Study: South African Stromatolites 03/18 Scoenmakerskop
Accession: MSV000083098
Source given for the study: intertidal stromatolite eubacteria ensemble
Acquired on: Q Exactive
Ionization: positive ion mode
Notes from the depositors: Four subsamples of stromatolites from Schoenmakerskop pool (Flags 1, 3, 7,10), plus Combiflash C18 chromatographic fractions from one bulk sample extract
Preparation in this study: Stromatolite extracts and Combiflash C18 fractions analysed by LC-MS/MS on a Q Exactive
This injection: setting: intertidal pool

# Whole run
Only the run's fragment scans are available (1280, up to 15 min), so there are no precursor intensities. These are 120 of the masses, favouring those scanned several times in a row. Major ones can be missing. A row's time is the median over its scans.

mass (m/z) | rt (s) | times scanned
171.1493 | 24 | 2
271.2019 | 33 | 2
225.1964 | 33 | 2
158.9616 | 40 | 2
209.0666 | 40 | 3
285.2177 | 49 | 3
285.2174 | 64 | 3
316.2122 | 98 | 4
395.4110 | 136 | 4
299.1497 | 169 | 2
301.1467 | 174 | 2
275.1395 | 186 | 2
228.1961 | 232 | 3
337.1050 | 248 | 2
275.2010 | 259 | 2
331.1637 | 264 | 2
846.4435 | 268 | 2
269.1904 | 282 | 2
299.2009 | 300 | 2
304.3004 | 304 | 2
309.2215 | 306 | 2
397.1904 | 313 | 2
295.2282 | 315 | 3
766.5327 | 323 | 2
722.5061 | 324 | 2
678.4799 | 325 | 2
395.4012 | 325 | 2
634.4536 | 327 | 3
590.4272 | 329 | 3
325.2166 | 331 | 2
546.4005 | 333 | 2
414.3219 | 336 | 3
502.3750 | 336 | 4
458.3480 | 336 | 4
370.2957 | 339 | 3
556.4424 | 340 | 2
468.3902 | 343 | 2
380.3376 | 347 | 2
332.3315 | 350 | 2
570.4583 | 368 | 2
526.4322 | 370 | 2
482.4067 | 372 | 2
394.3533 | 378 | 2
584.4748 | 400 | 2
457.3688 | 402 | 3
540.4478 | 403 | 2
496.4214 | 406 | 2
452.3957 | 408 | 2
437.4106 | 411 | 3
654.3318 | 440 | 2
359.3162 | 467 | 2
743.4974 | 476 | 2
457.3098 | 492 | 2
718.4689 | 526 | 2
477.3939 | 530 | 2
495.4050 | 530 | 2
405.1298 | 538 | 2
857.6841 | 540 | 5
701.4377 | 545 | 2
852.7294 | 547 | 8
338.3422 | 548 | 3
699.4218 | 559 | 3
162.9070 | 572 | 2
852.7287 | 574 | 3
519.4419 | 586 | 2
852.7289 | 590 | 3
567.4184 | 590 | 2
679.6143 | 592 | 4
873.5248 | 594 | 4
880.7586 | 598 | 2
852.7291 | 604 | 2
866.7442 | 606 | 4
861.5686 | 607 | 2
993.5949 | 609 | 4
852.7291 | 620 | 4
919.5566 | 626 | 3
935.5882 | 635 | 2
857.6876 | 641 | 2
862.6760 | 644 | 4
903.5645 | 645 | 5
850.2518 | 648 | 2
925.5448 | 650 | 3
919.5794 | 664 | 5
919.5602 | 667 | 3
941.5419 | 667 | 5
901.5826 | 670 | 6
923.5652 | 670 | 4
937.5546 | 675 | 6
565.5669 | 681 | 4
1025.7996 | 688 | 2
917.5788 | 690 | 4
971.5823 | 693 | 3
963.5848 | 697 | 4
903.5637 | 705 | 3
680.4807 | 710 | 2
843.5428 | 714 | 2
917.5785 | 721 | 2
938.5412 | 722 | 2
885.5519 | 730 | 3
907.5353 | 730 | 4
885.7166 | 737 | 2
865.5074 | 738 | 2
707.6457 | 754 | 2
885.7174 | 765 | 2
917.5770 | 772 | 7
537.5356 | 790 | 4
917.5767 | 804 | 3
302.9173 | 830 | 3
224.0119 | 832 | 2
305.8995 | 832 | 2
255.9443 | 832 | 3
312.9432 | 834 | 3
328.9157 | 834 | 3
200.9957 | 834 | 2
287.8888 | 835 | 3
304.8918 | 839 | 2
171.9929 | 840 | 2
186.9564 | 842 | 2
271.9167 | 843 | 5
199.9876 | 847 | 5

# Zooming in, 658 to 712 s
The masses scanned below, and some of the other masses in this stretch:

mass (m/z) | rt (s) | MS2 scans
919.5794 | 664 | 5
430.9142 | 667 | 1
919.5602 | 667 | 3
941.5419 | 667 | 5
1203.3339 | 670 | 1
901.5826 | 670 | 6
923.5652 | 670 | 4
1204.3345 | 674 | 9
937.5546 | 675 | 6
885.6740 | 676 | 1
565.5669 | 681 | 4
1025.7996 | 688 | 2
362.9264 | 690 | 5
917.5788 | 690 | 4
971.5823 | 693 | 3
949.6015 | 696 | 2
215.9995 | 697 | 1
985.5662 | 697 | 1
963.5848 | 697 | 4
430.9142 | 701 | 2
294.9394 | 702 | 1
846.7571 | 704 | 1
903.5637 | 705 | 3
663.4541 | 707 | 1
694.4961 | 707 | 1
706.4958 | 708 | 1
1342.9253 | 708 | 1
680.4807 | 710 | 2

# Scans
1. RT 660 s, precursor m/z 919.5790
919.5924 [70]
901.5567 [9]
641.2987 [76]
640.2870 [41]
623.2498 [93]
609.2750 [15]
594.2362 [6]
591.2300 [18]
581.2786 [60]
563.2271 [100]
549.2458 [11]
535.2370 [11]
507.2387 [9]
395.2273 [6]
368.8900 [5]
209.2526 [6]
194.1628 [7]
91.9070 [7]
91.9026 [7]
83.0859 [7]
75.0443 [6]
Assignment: By mass alone: 83.0859 C6H11+, 75.0443 C3H7O2+. No formula scored well. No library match.

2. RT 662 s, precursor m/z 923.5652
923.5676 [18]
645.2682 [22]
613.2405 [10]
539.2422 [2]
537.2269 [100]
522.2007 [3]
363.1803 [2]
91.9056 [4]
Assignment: C56H76N4NaO6+; most likely C56H76N4O6 as [M+Na]+. No structure assigned. Class: Tetrapyrroles and derivatives. This ion alone may not settle the call.
Peak formulas, by exact mass: 923.5676 precursor; 645.2682 C36H38N4NaO6+

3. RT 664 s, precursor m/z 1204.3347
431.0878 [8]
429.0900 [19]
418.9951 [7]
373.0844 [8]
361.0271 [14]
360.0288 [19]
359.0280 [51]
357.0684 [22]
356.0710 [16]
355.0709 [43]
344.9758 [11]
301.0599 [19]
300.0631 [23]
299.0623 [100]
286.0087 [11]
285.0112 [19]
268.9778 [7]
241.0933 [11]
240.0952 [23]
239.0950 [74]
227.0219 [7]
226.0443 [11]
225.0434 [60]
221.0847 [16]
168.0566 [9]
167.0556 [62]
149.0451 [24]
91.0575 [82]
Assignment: Reads as siloxane background ion.

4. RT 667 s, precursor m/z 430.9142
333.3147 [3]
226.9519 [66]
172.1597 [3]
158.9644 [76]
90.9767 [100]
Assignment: Reads as salt cluster ion.

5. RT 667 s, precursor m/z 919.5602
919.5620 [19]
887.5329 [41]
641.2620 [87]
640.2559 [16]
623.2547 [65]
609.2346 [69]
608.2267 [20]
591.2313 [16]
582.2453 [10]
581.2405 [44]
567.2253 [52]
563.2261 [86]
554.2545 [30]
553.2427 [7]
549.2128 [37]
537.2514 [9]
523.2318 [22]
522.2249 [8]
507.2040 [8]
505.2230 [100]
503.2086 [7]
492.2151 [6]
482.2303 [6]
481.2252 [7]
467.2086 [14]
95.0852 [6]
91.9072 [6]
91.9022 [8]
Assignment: C55H75N4O8+; most likely C55H74N4O8 as [M+H]+. No structure assigned. Class: Tetrapyrroles and derivatives.
Peak formulas, by exact mass: 919.5620 precursor; 887.5329 C54H71N4O7+ (loss of CH4O); 641.2620 C35H37N4O8+; 609.2346 C34H33N4O7+; 581.2405 C33H33N4O6+; 567.2253 C32H31N4O6+; 563.2261 C30H33N3O8+•; 554.2545 C34H36NO6+; 549.2128 C32H29N4O5+; 522.2249 C28H32N3O7+; 507.2040 C30H27N4O4+; 95.0852 C7H11+

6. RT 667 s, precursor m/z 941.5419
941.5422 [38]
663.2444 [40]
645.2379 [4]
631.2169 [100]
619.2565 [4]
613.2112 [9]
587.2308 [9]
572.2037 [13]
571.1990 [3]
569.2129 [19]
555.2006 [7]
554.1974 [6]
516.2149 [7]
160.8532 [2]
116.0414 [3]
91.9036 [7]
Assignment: Appears at about the same time as scan 5, and the two masses fit one molecule, C55H74N4O8, as [M+H]+ there and [M+Na]+ here. That would make the ion C55H74N4NaO8+.
Peak formulas, by exact mass: 941.5422 precursor; 631.2169 C34H32N4NaO7+; 569.2129 C30H32N3NaO7+•

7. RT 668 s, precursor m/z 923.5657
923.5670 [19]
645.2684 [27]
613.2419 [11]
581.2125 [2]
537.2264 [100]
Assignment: C56H76N4NaO6+; most likely C56H76N4O6 as [M+Na]+. No structure assigned. Class: Tetrapyrroles and derivatives. This ion alone may not settle the call.
Peak formulas, by exact mass: 923.5670 precursor; 645.2684 C36H38N4NaO6+; 613.2419 C35H34N4NaO5+

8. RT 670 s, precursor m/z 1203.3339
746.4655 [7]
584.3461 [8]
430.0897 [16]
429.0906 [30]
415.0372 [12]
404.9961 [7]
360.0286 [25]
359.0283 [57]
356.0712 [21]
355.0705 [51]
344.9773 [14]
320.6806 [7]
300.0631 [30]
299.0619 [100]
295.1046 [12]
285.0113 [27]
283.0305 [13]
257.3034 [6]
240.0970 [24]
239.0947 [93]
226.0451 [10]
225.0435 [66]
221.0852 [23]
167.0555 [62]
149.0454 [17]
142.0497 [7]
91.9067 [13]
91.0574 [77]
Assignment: Reads as siloxane background ion.

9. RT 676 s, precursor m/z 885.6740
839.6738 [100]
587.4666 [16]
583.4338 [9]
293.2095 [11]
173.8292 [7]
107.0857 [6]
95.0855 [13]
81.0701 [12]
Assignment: By mass alone: 107.0857 C8H11+, 95.0855 C7H11+, 81.0701 C6H9+. No formula scored well. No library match.

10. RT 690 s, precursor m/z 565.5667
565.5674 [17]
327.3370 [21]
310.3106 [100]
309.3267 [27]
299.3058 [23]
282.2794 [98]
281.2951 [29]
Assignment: Likely N-[2-(hexadecanoylamino)ethyl]octadecanamide, CCCCCCCCCCCCCCCCCC(=O)NCCNC(=O)CCCCCCCCCCCCCCC or a close isomer (C36H72N2O2, [M+H]+). Class: Fatty Acyls.
Peak formulas, by exact mass: 565.5674 precursor; 327.3370 C20H43N2O+; 310.3106 C20H40NO+; 309.3267 C20H41N2+; 299.3058 C18H39N2O+; 282.2794 C18H36NO+; 281.2951 C18H37N2+

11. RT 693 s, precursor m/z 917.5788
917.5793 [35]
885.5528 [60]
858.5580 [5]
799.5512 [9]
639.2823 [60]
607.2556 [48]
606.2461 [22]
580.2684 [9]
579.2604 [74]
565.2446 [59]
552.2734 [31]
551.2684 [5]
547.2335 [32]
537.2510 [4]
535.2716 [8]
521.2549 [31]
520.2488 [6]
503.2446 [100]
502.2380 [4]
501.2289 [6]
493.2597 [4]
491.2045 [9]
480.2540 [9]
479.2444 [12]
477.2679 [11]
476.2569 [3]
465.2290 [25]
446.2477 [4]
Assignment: Best ion formula, uncertain: C56H77N4O7+.
Candidates for C56H76N4O7 [M+H]+, with the chance of each: C=Cc1c(C)c2cc3nc(c4c5nc(cc6[nH]c(cc1[nH]2)c(C)c6CC)C(C)=C5C(=O)OC4(OC)C(=O)OC)C(CCC(=O)OCC=C(C)CCCC(C)CCCC(C)CCCC(C)C)C3C 0.27; C=Cc1c2[nH]c(c1C)C=C1N=C(C(=C(O)C(=O)OC)C3=NC(=CC4=NC(=C2)C(C)=C4CC)C(C)=C3C(=O)OC)C(CCC(=O)OCC=C(C)CCCC(C)CCCC(C)CCCC(C)C)C1C 0.04; not listed 0.69
Peak formulas, by exact mass: 917.5793 precursor; 885.5528 C55H73N4O6+ (loss of CH4O); 639.2823 C36H39N4O7+; 607.2556 C35H35N4O6+; 606.2461 C35H34N4O6+•; 579.2604 C34H35N4O5+; 565.2446 C33H33N4O5+; 547.2335 C33H31N4O4+; 537.2510 C32H33N4O4+; 535.2716 C33H35N4O3+; 520.2488 C34H34NO4+; 480.2540 C32H34NO3+; 477.2679 C33H35NO2+•; 446.2477 C32H32NO+

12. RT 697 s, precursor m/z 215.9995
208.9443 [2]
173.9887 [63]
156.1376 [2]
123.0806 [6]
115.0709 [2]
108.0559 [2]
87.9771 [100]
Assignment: Precursor loses C2H2O to 173.9887. No formula scored well. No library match.

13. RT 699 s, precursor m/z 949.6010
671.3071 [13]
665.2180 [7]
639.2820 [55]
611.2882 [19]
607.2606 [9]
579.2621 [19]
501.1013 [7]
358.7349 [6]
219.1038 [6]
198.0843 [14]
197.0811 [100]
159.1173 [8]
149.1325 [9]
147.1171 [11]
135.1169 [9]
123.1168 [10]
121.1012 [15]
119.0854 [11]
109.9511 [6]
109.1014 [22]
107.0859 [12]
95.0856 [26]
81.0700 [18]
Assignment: By mass alone: 159.1173 C12H15+, 149.1325 C11H17+, 147.1171 C11H15+, 135.1169 C10H15+, 123.1168 C9H15+, 121.1012 C9H13+, 119.0854 C9H11+, 109.1014 C8H13+, 107.0859 C8H11+, 95.0856 C7H11+, 81.0700 C6H9+. No formula scored well. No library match.

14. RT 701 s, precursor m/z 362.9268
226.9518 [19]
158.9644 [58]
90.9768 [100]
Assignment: Reads as salt cluster ion.

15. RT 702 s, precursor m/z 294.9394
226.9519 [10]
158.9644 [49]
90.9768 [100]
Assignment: Reads as salt cluster ion.

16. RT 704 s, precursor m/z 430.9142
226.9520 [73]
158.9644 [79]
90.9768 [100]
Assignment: Reads as salt cluster ion.

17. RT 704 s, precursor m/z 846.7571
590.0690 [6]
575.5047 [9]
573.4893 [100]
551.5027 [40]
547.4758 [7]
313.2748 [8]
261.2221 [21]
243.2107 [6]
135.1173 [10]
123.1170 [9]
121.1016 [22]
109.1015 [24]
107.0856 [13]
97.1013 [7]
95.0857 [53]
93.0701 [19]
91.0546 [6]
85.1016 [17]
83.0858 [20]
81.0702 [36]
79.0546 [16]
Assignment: Lipid: TG 50:3 (C53H96O6, [M+NH4]+).
Peak formulas, by exact mass: 575.5047 C37H67O4+; 573.4893 C37H65O4+; 551.5027 C35H67O4+; 313.2748 C19H37O3+; 261.2221 C18H29O+; 243.2107 C18H27+; 135.1173 C10H15+; 123.1170 C9H15+; 121.1016 C9H13+; 109.1015 C8H13+; 107.0856 C8H11+; 97.1013 C7H13+; 95.0857 C7H11+; 93.0701 C7H9+; 91.0546 C7H7+; 85.1016 C6H13+; 83.0858 C6H11+; 81.0702 C6H9+; 79.0546 C6H7+

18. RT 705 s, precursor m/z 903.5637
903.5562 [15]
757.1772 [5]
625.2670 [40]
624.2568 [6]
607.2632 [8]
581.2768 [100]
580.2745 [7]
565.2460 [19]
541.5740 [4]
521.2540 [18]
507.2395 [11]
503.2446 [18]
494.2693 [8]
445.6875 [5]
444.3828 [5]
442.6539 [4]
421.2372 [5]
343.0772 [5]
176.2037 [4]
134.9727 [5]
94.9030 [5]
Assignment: C55H75N4O7+; most likely C55H74N4O7 as [M+H]+. No structure assigned. Class: Tetrapyrroles and derivatives. This scan alone may not settle the call.
Peak formulas, by exact mass: 903.5562 precursor; 625.2670 C35H37N4O7+; 581.2768 C34H37N4O5+; 565.2460 C33H33N4O5+; 494.2693 C33H36NO3+; 421.2372 C27H33O4+

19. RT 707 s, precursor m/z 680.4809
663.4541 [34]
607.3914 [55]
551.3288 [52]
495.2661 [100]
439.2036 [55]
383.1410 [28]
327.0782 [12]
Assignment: [M+NH4]+ of C42H63O4P, probably Tris(2,4-di-tert-butylphenyl)phosphate, CC(C)(C)c1ccc(OP(=O)(Oc2ccc(C(C)(C)C)cc2C(C)(C)C)Oc2ccc(C(C)(C)C)cc2C(C)(C)C)c(C(C)(C)C)c1. Class: Organic phosphoric acids and derivatives.
Candidates for C42H63O4P [M+NH4]+, with the chance of each: Tris(2,4-di-tert-butylphenyl)phosphate, CC(C)(C)c1ccc(OP(=O)(Oc2ccc(C(C)(C)C)cc2C(C)(C)C)Oc2ccc(C(C)(C)C)cc2C(C)(C)C)c(C(C)(C)C)c1 0.84; not listed 0.16
Peak formulas, by exact mass: 663.4541 C42H64O4P+ (loss of NH3); 607.3914 C38H56O4P+ (loss of C4H11N); 551.3288 C34H48O4P+ (loss of C8H19N); 495.2661 C30H40O4P+ (loss of C12H27N); 439.2036 C26H32O4P+; 383.1410 C22H24O4P+; 327.0782 C18H16O4P+

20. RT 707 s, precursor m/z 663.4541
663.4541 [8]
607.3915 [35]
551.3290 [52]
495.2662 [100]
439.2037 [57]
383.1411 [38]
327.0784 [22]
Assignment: Elutes with scan 19, and the two masses fit one molecule, C42H63O4P, as [M+NH4]+ there and [M+H]+ here. Level 2: Tris(2,4-di-tert-butylphenyl)phosphate | C42H63O4P | [M+H]+ | CC(C)(C)c1ccc(OP(=O)(Oc2ccc(C(C)(C)C)cc2C(C)(C)C)Oc2ccc(C(C)(C)C)cc2C(C)(C)C)c(C(C)(C)C)c1. Compound class: Organic acids and derivatives > Organic phosphoric acids and derivatives.
Peak formulas, by exact mass: 663.4541 precursor; 607.3915 C38H56O4P+ (loss of C4H8); 551.3290 C34H48O4P+ (loss of C8H16); 495.2662 C30H40O4P+ (loss of C12H24); 439.2037 C26H32O4P+; 383.1411 C22H24O4P+

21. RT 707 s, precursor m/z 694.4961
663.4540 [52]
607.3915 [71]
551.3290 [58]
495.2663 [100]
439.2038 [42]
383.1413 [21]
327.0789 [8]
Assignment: Precursor loses CH5N to 663.4540. Formula candidates: C43H69NO4P+, score 0.11. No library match.

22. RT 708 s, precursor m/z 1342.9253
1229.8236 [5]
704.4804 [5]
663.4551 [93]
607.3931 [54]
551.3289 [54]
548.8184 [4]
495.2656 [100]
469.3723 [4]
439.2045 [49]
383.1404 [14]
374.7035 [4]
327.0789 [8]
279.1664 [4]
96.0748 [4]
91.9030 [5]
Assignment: Appears at about the same time as scan 19, and the two masses fit one molecule, C42H63O4P, as [M+NH4]+ there and [2M+NH4]+ here. That would make the ion C84H130NO8P2+.

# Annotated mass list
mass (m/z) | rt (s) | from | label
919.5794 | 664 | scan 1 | unknown
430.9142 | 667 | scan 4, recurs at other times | probably a salt cluster ion (perhaps background, or a peak's tail)
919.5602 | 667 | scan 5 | probably C55H74N4O8 [M+H]+
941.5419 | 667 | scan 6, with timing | probably [M+Na]+ of the molecule that gives 919.5602 (C55H74N4O8)
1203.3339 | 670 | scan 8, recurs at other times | probably a siloxane background ion (perhaps background, or a peak's tail)
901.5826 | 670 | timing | probably [M+H]+ of the molecule that gives 923.5652 (C56H76N4O6)
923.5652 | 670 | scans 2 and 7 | probably C56H76N4O6 [M+Na]+
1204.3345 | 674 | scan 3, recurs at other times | probably a siloxane background ion (perhaps background, or a peak's tail)
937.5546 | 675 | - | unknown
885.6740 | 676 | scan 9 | unknown
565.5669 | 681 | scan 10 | likely N-[2-(hexadecanoylamino)ethyl]octadecanamide or an isomer, C36H72N2O2 [M+H]+, usually a lab contaminant
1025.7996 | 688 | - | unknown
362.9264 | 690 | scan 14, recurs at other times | probably a salt cluster ion (perhaps background, or a peak's tail)
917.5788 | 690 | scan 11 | tentatively C56H77N4O7+
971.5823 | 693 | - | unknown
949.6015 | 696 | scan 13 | unknown
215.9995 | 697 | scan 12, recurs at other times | unknown (perhaps background, or a peak's tail)
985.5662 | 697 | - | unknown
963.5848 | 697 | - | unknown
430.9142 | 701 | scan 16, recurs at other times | probably a salt cluster ion (perhaps background, or a peak's tail)
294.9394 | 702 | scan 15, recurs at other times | probably a salt cluster ion (perhaps background, or a peak's tail)
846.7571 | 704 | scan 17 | TG 50:3, C53H96O6 [M+NH4]+
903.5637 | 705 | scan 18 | probably C55H74N4O7 [M+H]+
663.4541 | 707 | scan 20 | putatively Tris(2,4-di-tert-butylphenyl)phosphate, C42H63O4P [M+H]+, usually a lab contaminant
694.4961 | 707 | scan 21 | unknown
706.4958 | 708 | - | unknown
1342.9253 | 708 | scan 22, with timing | probably [2M+NH4]+ of the molecule that gives 663.4541 (putatively Tris(2,4-di-tert-butylphenyl)phosphate), usually a lab contaminant
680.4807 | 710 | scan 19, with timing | probably [M+NH4]+ of the molecule that gives 663.4541 (putatively Tris(2,4-di-tert-butylphenyl)phosphate), usually a lab contaminant

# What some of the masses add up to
- At 667 s, 2 masses probably come from one molecule, C55H74N4O8: 919.5602 [M+H]+ and 941.5419 [M+Na]+.
- At 670 s, 2 masses probably come from one molecule, C56H76N4O6: 923.5652 [M+Na]+ and 901.5826 [M+H]+.
- At 707 s, 3 masses probably come from one molecule, putatively Tris(2,4-di-tert-butylphenyl)phosphate (C42H63O4P), usually a lab contaminant: 663.4541 [M+H]+, 680.4807 [M+NH4]+ and 1342.9253 [2M+NH4]+.